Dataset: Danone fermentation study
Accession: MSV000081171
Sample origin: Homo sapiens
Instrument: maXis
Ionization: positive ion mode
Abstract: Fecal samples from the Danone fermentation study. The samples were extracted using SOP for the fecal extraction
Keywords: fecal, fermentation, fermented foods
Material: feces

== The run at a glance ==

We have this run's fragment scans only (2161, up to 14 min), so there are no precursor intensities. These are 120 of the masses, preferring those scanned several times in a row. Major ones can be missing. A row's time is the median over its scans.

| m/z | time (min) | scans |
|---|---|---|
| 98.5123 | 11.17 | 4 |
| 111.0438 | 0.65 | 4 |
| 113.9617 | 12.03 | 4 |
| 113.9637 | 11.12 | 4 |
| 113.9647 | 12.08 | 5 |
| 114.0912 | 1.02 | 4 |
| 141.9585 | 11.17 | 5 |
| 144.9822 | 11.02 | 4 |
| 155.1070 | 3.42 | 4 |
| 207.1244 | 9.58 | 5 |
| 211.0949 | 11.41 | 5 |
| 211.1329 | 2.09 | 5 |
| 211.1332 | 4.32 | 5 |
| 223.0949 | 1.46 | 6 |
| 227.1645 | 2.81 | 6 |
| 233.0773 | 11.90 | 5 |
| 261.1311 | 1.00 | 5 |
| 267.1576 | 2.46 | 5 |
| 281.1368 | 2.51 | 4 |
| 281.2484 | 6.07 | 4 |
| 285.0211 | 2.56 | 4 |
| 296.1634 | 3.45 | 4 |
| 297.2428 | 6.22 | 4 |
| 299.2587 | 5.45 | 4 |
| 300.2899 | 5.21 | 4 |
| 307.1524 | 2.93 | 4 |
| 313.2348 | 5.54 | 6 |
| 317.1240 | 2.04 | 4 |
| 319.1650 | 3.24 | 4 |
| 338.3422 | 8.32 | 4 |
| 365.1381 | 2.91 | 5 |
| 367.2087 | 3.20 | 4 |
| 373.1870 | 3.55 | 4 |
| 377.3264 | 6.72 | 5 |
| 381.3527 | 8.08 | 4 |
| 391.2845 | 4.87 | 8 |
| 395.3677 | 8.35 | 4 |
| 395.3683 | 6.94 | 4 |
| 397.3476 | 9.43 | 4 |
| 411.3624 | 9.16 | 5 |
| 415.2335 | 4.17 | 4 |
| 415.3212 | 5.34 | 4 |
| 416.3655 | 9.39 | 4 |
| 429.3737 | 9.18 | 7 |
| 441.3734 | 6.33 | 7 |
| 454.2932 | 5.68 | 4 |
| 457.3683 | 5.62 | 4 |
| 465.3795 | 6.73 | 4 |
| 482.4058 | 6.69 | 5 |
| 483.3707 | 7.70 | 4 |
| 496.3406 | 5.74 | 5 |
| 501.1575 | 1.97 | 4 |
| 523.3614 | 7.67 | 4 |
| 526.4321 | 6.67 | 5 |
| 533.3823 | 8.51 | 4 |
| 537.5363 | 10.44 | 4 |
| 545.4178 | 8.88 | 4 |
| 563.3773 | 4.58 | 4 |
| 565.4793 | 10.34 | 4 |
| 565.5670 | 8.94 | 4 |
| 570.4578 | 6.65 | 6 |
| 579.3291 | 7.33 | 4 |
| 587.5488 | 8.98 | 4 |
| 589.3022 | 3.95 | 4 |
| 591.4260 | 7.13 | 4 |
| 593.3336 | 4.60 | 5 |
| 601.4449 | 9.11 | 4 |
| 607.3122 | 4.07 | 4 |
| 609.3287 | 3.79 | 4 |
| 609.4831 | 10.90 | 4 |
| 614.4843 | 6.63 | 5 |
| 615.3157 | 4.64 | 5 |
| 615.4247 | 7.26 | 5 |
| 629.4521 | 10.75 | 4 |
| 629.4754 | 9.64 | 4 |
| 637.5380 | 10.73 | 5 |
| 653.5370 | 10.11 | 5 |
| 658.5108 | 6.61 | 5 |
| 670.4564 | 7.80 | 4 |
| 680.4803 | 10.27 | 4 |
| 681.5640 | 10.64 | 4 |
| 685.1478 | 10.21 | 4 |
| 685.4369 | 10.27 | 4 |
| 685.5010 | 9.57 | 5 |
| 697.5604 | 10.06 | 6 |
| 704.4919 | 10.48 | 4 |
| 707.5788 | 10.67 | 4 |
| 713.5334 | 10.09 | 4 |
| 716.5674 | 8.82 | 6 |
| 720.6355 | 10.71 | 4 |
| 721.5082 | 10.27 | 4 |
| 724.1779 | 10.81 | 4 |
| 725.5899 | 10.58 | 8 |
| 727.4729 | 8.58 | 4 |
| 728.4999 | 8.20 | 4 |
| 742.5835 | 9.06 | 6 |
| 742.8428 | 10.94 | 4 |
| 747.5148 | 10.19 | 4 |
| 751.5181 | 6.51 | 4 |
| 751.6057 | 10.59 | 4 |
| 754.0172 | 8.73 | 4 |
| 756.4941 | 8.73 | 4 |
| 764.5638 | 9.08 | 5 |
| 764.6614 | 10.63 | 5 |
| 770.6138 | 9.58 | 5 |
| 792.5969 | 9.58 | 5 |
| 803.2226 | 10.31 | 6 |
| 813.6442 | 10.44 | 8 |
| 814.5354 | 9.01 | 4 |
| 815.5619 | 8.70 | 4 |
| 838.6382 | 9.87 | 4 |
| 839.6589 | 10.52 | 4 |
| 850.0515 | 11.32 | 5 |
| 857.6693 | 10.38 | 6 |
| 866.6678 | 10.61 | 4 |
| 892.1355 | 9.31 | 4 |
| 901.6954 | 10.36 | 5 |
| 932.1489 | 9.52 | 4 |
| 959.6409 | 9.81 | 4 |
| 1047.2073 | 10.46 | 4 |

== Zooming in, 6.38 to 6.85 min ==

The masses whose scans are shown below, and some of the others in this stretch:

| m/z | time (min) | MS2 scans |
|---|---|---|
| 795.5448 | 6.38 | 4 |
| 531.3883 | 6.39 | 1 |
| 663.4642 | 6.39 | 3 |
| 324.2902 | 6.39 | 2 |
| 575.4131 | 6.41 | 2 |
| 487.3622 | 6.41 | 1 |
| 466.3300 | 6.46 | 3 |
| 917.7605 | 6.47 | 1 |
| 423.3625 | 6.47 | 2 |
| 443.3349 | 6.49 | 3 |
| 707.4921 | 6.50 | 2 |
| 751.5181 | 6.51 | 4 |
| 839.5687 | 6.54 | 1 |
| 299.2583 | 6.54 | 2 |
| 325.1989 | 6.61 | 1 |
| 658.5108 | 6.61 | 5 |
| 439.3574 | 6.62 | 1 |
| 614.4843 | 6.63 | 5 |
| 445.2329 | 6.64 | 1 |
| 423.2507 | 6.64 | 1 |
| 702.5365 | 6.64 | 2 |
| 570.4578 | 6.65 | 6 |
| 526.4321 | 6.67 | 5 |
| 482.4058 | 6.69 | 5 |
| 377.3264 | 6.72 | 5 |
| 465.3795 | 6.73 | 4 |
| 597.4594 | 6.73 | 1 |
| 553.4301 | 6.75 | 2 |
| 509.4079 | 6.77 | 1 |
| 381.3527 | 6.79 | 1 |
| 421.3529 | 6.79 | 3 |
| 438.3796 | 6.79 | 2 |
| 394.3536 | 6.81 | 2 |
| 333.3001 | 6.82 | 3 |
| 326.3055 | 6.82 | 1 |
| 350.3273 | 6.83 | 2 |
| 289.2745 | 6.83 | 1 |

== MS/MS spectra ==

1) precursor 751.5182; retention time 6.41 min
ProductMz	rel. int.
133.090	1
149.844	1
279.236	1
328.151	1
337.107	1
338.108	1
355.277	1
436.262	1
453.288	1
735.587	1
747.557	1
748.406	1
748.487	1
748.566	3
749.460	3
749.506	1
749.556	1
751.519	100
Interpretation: Tentative composition C37H76NaO13+. This ion alone may not settle the call.

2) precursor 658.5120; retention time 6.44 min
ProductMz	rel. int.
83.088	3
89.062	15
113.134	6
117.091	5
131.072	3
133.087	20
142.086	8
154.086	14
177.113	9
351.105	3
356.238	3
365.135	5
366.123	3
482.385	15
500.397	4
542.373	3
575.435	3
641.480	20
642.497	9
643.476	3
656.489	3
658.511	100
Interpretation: Tentative composition C33H72NO11+. A better scan would help confirm this.

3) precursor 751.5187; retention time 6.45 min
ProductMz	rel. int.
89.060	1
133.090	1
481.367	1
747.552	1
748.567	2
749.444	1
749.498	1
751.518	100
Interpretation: Tentative composition C37H76NaO13+. This ion alone may not settle the call.

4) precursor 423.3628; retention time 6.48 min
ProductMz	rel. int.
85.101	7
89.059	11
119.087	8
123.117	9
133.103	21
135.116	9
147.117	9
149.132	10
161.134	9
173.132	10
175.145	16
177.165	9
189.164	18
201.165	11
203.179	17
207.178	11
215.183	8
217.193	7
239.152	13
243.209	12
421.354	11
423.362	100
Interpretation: Ion formula C30H47O+; adduct and structure open.

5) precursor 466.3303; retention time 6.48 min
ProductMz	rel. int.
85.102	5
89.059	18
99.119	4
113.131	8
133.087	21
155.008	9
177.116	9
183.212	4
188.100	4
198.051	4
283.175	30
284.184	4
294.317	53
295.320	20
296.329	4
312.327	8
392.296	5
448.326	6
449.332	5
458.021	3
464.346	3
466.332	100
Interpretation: A weak lead: LPE O-18:1, C23H48NO6P, [M+H]+. A better scan would help confirm this.
Assigned peaks:
- m/z 85.102 C6H13+
- m/z 177.116 C11H15NO+•
- m/z 294.317 C20H40N+
- m/z 312.327 C20H42NO+
- m/z 466.332 precursor

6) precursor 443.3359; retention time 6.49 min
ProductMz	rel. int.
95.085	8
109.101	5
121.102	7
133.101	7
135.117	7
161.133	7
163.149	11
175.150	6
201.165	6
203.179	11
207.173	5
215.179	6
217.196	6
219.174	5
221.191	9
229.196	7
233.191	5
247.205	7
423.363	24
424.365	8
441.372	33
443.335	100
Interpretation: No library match. No formula scored well. By mass alone: 163.149 C12H19+, 161.133 C12H17+, 135.117 C10H15+, 133.101 C10H13+, 121.102 C9H13+, 109.101 C8H13+, 95.085 C7H11+.

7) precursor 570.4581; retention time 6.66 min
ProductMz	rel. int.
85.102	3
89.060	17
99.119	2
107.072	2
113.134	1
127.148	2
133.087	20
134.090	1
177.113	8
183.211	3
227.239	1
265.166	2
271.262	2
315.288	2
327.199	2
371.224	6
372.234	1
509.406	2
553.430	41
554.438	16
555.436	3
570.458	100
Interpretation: Ion C29H64NO9+, likely [M+NH4]+ of C29H60O9; structure open. Class: Organooxygen compounds.
Chance of each structure for C29H60O9 [M+NH4]+:
- CCCCCCCCCCCCCOCCOCCOCCOCCOCCOCCOCCOCCO: 33%
- CC(C)CCCCCCCCCCOCCOCCOCCOCCOCCOCCOCCOCCO: 7%
- none of these: 60%
Assigned peaks:
- m/z 85.102 C6H13+
- m/z 89.060 C4H9O2+
- m/z 127.148 C9H19+
- m/z 133.087 C6H13O3+
- m/z 177.113 C8H17O4+
- m/z 183.211 C13H27+
- m/z 265.166 C12H25O6+
- m/z 509.406 C27H57O8+
- m/z 553.430 C29H61O9+
- m/z 570.458 precursor

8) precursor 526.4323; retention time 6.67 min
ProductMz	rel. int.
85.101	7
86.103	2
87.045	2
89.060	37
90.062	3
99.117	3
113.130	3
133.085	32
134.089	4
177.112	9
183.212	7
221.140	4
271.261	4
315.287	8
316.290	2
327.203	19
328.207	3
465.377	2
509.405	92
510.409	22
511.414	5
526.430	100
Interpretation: Ion C27H60NO8+, likely [M+NH4]+ of C27H56O8; structure open. Class: Organooxygen compounds.
Chance of each structure for C27H56O8 [M+NH4]+:
- CCCCCCCCCCCCCOCCOCCOCCOCCOCCOCCOCCO: 23%
- CC(C)CCCCCCCCCCOCCOCCOCCOCCOCCOCCOCCO: 16%
- none of these: 61%
Assigned peaks:
- m/z 85.101 C6H13+
- m/z 183.212 C13H27+
- m/z 327.203 C14H31O8+
- m/z 509.405 C27H57O8+
- m/z 526.430 precursor

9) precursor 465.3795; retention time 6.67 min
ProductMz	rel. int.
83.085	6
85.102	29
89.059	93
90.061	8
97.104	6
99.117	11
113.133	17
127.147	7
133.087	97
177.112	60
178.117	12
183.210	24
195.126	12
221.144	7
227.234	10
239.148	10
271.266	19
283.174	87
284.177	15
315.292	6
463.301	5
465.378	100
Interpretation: Ion C25H53O7+, likely [M+H]+ of C25H52O7; structure open.
Chance of each structure for C25H52O7 [M+H]+:
- CCCCCCCCCCCCCOCCOCCOCCOCCOCCOCCO: 34%
- CC(C)CCCCCCCCCCOCCOCCOCCOCCOCCOCCO: 13%
- none of these: 53%
Assigned peaks:
- m/z 83.085 C6H11+
- m/z 85.102 C6H13+
- m/z 99.117 C7H15+
- m/z 113.133 C8H17+
- m/z 183.210 C13H27+
- m/z 239.148 C10H23O6+
- m/z 283.174 C12H27O7+
- m/z 465.378 precursor

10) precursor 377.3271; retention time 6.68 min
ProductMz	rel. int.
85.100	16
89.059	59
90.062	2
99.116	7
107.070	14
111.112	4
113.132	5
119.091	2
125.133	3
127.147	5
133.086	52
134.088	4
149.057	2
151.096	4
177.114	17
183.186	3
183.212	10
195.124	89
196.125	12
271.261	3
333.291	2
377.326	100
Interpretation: Ion C21H45O5+, likely [M+H]+ of C21H44O5; structure open.
Chance of each structure for C21H44O5 [M+H]+:
- 2-[2-[2-(2-tridecoxyethoxy)ethoxy]ethoxy]ethanol, CCCCCCCCCCCCCOCCOCCOCCOCCO: 43%
- 2-[2-[2-[2-(11-methyldodecoxy)ethoxy]ethoxy]ethoxy]ethanol, CC(C)CCCCCCCCCCOCCOCCOCCOCCO: 5%
- none of these: 52%
Assigned peaks:
- m/z 107.070 C4H11O3+
- m/z 113.132 C8H17+
- m/z 151.096 C6H15O4+
- m/z 183.212 C13H27+
- m/z 195.124 C8H19O5+
- m/z 377.326 precursor

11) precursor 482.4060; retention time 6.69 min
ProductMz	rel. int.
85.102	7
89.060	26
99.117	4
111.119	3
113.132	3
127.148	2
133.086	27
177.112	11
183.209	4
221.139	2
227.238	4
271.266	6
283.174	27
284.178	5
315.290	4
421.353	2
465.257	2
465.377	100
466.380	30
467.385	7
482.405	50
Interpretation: Appears at about the same time as scan 9, and the two masses fit one molecule, C25H52O7, as [M+H]+ there and [M+NH4]+ here. The ion is then C25H56NO7+.
Chance of each structure for C25H52O7 [M+NH4]+:
- CCCCCCCCCCCCCOCCOCCOCCOCCOCCOCCO: 33%
- CC(C)CCCCCCCCCCOCCOCCOCCOCCOCCOCCO: 15%
- none of these: 52%
Assigned peaks:
- m/z 85.102 C6H13+
- m/z 99.117 C7H15+
- m/z 283.174 C12H27O7+
- m/z 465.377 C25H53O7+
- m/z 482.405 precursor

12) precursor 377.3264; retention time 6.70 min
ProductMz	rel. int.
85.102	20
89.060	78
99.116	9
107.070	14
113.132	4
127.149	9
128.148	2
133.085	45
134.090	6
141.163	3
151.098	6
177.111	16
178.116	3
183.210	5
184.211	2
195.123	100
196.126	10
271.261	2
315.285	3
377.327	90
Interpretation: Ion C21H45O5+, likely [M+H]+ of C21H44O5; structure open.
Chance of each structure for C21H44O5 [M+H]+:
- 2-[2-[2-(2-tridecoxyethoxy)ethoxy]ethoxy]ethanol, CCCCCCCCCCCCCOCCOCCOCCOCCO: 43%
- 2-[2-[2-[2-(11-methyldodecoxy)ethoxy]ethoxy]ethoxy]ethanol, CC(C)CCCCCCCCCCOCCOCCOCCOCCO: 5%
- none of these: 52%
Assigned peaks:
- m/z 85.102 C6H13+
- m/z 99.116 C7H15+
- m/z 107.070 C4H11O3+
- m/z 113.132 C8H17+
- m/z 127.149 C9H19+
- m/z 151.098 C6H15O4+
- m/z 195.123 C8H19O5+
- m/z 377.327 precursor

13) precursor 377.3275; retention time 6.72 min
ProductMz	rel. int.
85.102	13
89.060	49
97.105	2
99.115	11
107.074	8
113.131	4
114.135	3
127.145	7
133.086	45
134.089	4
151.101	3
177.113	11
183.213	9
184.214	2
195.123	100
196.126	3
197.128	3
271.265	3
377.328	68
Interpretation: Ion C21H45O5+, likely [M+H]+ of C21H44O5; structure open.
Chance of each structure for C21H44O5 [M+H]+:
- 2-[2-[2-(2-tridecoxyethoxy)ethoxy]ethoxy]ethanol, CCCCCCCCCCCCCOCCOCCOCCOCCO: 43%
- 2-[2-[2-[2-(11-methyldodecoxy)ethoxy]ethoxy]ethoxy]ethanol, CC(C)CCCCCCCCCCOCCOCCOCCOCCO: 5%
- none of these: 52%
Assigned peaks:
- m/z 85.102 C6H13+
- m/z 195.123 C8H19O5+
- m/z 377.328 precursor

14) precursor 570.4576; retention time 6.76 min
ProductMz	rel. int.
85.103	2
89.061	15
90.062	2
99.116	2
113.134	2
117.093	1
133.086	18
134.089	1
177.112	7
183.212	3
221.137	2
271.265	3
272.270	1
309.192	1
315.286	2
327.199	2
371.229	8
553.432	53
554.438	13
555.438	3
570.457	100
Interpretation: Ion C29H64NO9+, likely [M+NH4]+ of C29H60O9; structure open. Class: Organooxygen compounds.
Chance of each structure for C29H60O9 [M+NH4]+:
- CCCCCCCCCCCCCOCCOCCOCCOCCOCCOCCOCCOCCO: 33%
- CC(C)CCCCCCCCCCOCCOCCOCCOCCOCCOCCOCCOCCO: 7%
- none of these: 60%
Assigned peaks:
- m/z 89.061 C4H9O2+
- m/z 133.086 C6H13O3+
- m/z 177.112 C8H17O4+
- m/z 271.265 C17H35O2+
- m/z 371.229 C16H35O9+
- m/z 553.432 C29H61O9+
- m/z 570.457 precursor

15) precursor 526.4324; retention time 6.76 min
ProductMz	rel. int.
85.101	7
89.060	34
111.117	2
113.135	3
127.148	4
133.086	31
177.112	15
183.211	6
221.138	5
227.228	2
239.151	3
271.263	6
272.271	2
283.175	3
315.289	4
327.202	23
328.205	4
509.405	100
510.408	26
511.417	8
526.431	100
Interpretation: Ion C27H60NO8+, likely [M+NH4]+ of C27H56O8; structure open. Class: Organooxygen compounds.
Chance of each structure for C27H56O8 [M+NH4]+:
- CCCCCCCCCCCCCOCCOCCOCCOCCOCCOCCOCCO: 23%
- CC(C)CCCCCCCCCCOCCOCCOCCOCCOCCOCCOCCO: 16%
- none of these: 61%
Assigned peaks:
- m/z 85.101 C6H13+
- m/z 183.211 C13H27+
- m/z 271.263 C17H35O2+
- m/z 327.202 C14H31O8+
- m/z 509.405 C27H57O8+
- m/z 526.431 precursor

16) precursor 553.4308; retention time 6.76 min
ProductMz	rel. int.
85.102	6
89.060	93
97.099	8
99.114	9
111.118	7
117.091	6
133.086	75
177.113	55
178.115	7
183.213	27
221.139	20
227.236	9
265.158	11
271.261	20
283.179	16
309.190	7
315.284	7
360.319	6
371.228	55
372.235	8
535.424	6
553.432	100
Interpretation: Ion C29H61O9+, likely [M+H]+ of C29H60O9; structure open. Class: Organooxygen compounds.
Chance of each structure for C29H60O9 [M+H]+:
- CCCCCCCCCCCCCOCCOCCOCCOCCOCCOCCOCCOCCO: 36%
- CC(C)CCCCCCCCCCOCCOCCOCCOCCOCCOCCOCCOCCO: 5%
- none of these: 59%
Assigned peaks:
- m/z 89.060 C4H9O2+
- m/z 117.091 C6H13O2+
- m/z 133.086 C6H13O3+
- m/z 177.113 C8H17O4+
- m/z 221.139 C10H21O5+
- m/z 309.190 C14H29O7+
- m/z 371.228 C16H35O9+
- m/z 535.424 C29H59O8+
- m/z 553.432 precursor

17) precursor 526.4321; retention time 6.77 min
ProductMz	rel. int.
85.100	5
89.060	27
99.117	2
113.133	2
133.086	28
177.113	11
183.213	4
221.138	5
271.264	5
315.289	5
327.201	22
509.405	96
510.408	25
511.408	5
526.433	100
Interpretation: Ion C27H60NO8+, likely [M+NH4]+ of C27H56O8; structure open. Class: Organooxygen compounds.
Chance of each structure for C27H56O8 [M+NH4]+:
- CCCCCCCCCCCCCOCCOCCOCCOCCOCCOCCOCCO: 23%
- CC(C)CCCCCCCCCCOCCOCCOCCOCCOCCOCCOCCO: 16%
- none of these: 61%
Assigned peaks:
- m/z 85.100 C6H13+
- m/z 271.264 C17H35O2+
- m/z 327.201 C14H31O8+
- m/z 509.405 C27H57O8+
- m/z 526.433 precursor

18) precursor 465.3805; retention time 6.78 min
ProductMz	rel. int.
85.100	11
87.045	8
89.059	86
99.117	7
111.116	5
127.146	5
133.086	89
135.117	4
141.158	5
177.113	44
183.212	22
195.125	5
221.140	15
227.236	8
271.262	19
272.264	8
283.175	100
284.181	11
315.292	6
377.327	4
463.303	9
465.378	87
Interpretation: Ion C25H53O7+, likely [M+H]+ of C25H52O7; structure open.
Chance of each structure for C25H52O7 [M+H]+:
- CCCCCCCCCCCCCOCCOCCOCCOCCOCCOCCO: 34%
- CC(C)CCCCCCCCCCOCCOCCOCCOCCOCCOCCO: 13%
- none of these: 53%
Assigned peaks:
- m/z 85.100 C6H13+
- m/z 87.045 C4H7O2+
- m/z 99.117 C7H15+
- m/z 135.117 C10H15+
- m/z 183.212 C13H27+
- m/z 283.175 C12H27O7+
- m/z 377.327 C21H45O5+
- m/z 465.378 precursor

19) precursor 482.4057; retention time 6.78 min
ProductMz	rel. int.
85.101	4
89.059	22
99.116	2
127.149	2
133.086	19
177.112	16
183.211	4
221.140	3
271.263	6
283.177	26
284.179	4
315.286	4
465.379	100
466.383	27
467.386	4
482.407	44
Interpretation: Elutes with scan 9, and together they fit one molecule, C25H52O7, as [M+H]+ there and [M+NH4]+ here. So this ion is probably C25H56NO7+.
Chance of each structure for C25H52O7 [M+NH4]+:
- CCCCCCCCCCCCCOCCOCCOCCOCCOCCOCCO: 33%
- CC(C)CCCCCCCCCCOCCOCCOCCOCCOCCOCCO: 15%
- none of these: 52%
Assigned peaks:
- m/z 283.177 C12H27O7+
- m/z 465.379 C25H53O7+
- m/z 482.407 precursor

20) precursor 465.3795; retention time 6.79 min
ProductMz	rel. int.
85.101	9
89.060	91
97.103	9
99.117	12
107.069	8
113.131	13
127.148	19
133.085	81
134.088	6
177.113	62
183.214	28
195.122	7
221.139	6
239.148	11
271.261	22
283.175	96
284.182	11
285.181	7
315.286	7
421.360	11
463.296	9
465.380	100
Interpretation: Ion C25H53O7+, likely [M+H]+ of C25H52O7; structure open.
Chance of each structure for C25H52O7 [M+H]+:
- CCCCCCCCCCCCCOCCOCCOCCOCCOCCOCCO: 34%
- CC(C)CCCCCCCCCCOCCOCCOCCOCCOCCOCCO: 13%
- none of these: 53%
Assigned peaks:
- m/z 85.101 C6H13+
- m/z 99.117 C7H15+
- m/z 127.148 C9H19+
- m/z 283.175 C12H27O7+
- m/z 465.380 precursor

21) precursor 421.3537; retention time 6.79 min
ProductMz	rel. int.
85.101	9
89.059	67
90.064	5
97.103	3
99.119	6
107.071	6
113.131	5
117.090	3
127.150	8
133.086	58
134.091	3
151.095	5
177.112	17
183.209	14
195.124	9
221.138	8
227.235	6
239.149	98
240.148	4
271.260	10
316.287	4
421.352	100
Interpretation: Ion C23H49O6+, likely [M+H]+ of C23H48O6; structure open. Class: Organooxygen compounds.
Chance of each structure for C23H48O6 [M+H]+:
- 2-[2-[2-[2-(2-tridecoxyethoxy)ethoxy]ethoxy]ethoxy]ethanol, CCCCCCCCCCCCCOCCOCCOCCOCCOCCO: 46%
- CC(C)CC(C)CC(C)CC(C)COCCOCCOCCOCCOCCO: 4%
- CC(C)CC(C)CCCC(C)CCOCCOCCOCCOCCOCCO: 3%
- none of these: 47%
Assigned peaks:
- m/z 85.101 C6H13+
- m/z 107.071 C4H11O3+
- m/z 195.124 C8H19O5+
- m/z 239.149 C10H23O6+
- m/z 421.352 precursor

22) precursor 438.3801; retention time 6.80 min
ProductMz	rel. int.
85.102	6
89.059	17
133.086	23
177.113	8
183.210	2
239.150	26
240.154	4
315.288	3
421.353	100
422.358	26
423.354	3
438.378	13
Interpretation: Elutes with scan 21, and the two masses fit one molecule, C23H48O6, as [M+H]+ there and [M+NH4]+ here. The ion is then C23H52NO6+.
Chance of each structure for C23H48O6 [M+NH4]+:
- 2-[2-[2-[2-(2-tridecoxyethoxy)ethoxy]ethoxy]ethoxy]ethanol, CCCCCCCCCCCCCOCCOCCOCCOCCOCCO: 37%
- CCCCCCCCCCC(C)COCCOCCOCCOCCOCCO (in silico): 3%
- none of these: 60%
Assigned peaks:
- m/z 85.102 C6H13+
- m/z 239.150 C10H23O6+
- m/z 421.353 C23H49O6+
- m/z 438.378 precursor

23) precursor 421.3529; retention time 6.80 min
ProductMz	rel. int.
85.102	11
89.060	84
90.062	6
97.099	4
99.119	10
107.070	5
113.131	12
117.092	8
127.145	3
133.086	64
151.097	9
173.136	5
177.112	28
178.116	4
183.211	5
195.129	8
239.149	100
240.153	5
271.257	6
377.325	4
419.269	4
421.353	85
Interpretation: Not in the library, but it fragments like Laureth-5 (CCCCCCCCCCCCOCCOCCOCCOCCOCCO) offset by +14.0157 = +CH2. That gives C23H48O6 ([M+H]+). Most simply one more CH2 (methylated form or homolog), position undetermined. The scaffold is a hypothesis.
Assigned peaks:
- m/z 117.092 C6H13O2+
- m/z 151.097 C6H15O4+
- m/z 183.211 C13H27+
- m/z 239.149 C10H23O6+
- m/z 421.353 precursor

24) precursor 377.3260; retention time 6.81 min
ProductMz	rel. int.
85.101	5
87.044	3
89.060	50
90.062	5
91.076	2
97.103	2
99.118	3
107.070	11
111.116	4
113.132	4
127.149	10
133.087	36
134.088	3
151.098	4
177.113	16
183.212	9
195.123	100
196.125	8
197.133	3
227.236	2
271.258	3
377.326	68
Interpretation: Ion C21H45O5+, likely [M+H]+ of C21H44O5; structure open. Class: Organooxygen compounds.
Chance of each structure for C21H44O5 [M+H]+:
- 2-[2-[2-(2-tridecoxyethoxy)ethoxy]ethoxy]ethanol, CCCCCCCCCCCCCOCCOCCOCCOCCO: 43%
- 2-[2-[2-[2-(11-methyldodecoxy)ethoxy]ethoxy]ethoxy]ethanol, CC(C)CCCCCCCCCCOCCOCCOCCOCCO: 5%
- none of these: 52%
Assigned peaks:
- m/z 85.101 C6H13+
- m/z 107.070 C4H11O3+
- m/z 113.132 C8H17+
- m/z 127.149 C9H19+
- m/z 183.212 C13H27+
- m/z 195.123 C8H19O5+
- m/z 377.326 precursor

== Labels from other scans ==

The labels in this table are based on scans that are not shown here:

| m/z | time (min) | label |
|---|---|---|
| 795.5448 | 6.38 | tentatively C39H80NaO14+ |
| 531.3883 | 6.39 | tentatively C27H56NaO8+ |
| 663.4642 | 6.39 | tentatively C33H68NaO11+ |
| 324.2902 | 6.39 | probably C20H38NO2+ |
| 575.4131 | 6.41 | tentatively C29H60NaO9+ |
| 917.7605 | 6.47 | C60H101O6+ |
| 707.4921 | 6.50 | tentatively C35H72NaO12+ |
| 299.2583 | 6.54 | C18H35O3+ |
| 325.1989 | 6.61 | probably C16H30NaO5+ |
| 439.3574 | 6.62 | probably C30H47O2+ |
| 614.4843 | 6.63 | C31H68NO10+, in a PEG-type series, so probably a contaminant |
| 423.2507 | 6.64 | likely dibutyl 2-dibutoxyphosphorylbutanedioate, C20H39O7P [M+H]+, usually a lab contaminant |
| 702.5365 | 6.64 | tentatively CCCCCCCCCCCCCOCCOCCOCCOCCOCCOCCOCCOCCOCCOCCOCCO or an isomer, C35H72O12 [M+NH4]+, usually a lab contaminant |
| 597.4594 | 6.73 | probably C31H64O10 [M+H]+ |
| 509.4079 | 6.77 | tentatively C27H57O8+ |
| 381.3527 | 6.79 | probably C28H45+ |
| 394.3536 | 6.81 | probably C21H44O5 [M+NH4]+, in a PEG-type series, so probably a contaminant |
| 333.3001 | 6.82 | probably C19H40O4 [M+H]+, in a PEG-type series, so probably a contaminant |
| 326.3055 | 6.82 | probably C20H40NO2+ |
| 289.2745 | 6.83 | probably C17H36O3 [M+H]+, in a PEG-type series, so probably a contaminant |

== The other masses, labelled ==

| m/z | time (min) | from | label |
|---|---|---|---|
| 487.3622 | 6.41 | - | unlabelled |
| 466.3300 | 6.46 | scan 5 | tentatively LPE O-18:1, C23H48NO6P [M+H]+ |
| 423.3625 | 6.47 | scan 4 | probably C30H47O+ |
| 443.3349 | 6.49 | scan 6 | unlabelled |
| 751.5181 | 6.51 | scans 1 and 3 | tentatively C37H76NaO13+ |
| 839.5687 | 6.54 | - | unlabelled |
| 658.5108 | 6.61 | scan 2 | tentatively C33H72NO11+, in a PEG-type series, so probably a contaminant |
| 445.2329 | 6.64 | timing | probably [M+Na]+ of the molecule that gives 423.2507 (likely dibutyl 2-dibutoxyphosphorylbutanedioate), usually a lab contaminant |
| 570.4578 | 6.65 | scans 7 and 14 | probably C29H60O9 [M+NH4]+, in a PEG-type series, so probably a contaminant |
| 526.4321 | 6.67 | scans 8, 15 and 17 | probably C27H56O8 [M+NH4]+, in a PEG-type series, so probably a contaminant |
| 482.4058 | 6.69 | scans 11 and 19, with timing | probably [M+NH4]+ of the molecule that gives 465.3795 (C25H52O7), in a PEG-type series, so probably a contaminant |
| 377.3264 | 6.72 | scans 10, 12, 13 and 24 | probably C21H44O5 [M+H]+, in a PEG-type series, so probably a contaminant |
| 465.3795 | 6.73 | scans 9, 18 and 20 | probably C25H52O7 [M+H]+, in a PEG-type series, so probably a contaminant |
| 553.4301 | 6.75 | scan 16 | probably C29H60O9 [M+H]+ |
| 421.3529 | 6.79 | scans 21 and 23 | probably C23H48O6 [M+H]+, in a PEG-type series, so probably a contaminant |
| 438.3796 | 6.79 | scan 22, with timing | probably [M+NH4]+ of the molecule that gives 421.3529 (C23H48O6), in a PEG-type series, so probably a contaminant |
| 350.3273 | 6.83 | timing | probably [M+NH4]+ of the molecule that gives 333.3001 (C19H40O4), in a PEG-type series, so probably a contaminant |

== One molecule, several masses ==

- At 6.64 min, 2 masses probably come from one molecule, likely dibutyl 2-dibutoxyphosphorylbutanedioate (C20H39O7P), usually a lab contaminant: 423.2507 [M+H]+ and 445.2329 [M+Na]+.
- At 6.73 min, 2 masses probably come from one molecule, C25H52O7, in a PEG-type series, so probably a contaminant: 465.3795 [M+H]+ and 482.4058 [M+NH4]+.
- At 6.79 min, 2 masses probably come from one molecule, C23H48O6, in a PEG-type series, so probably a contaminant: 421.3529 [M+H]+ and 438.3796 [M+NH4]+.
- At 6.82 min, 2 masses probably come from one molecule, C19H40O4, in a PEG-type series, so probably a contaminant: 333.3001 [M+H]+ and 350.3273 [M+NH4]+.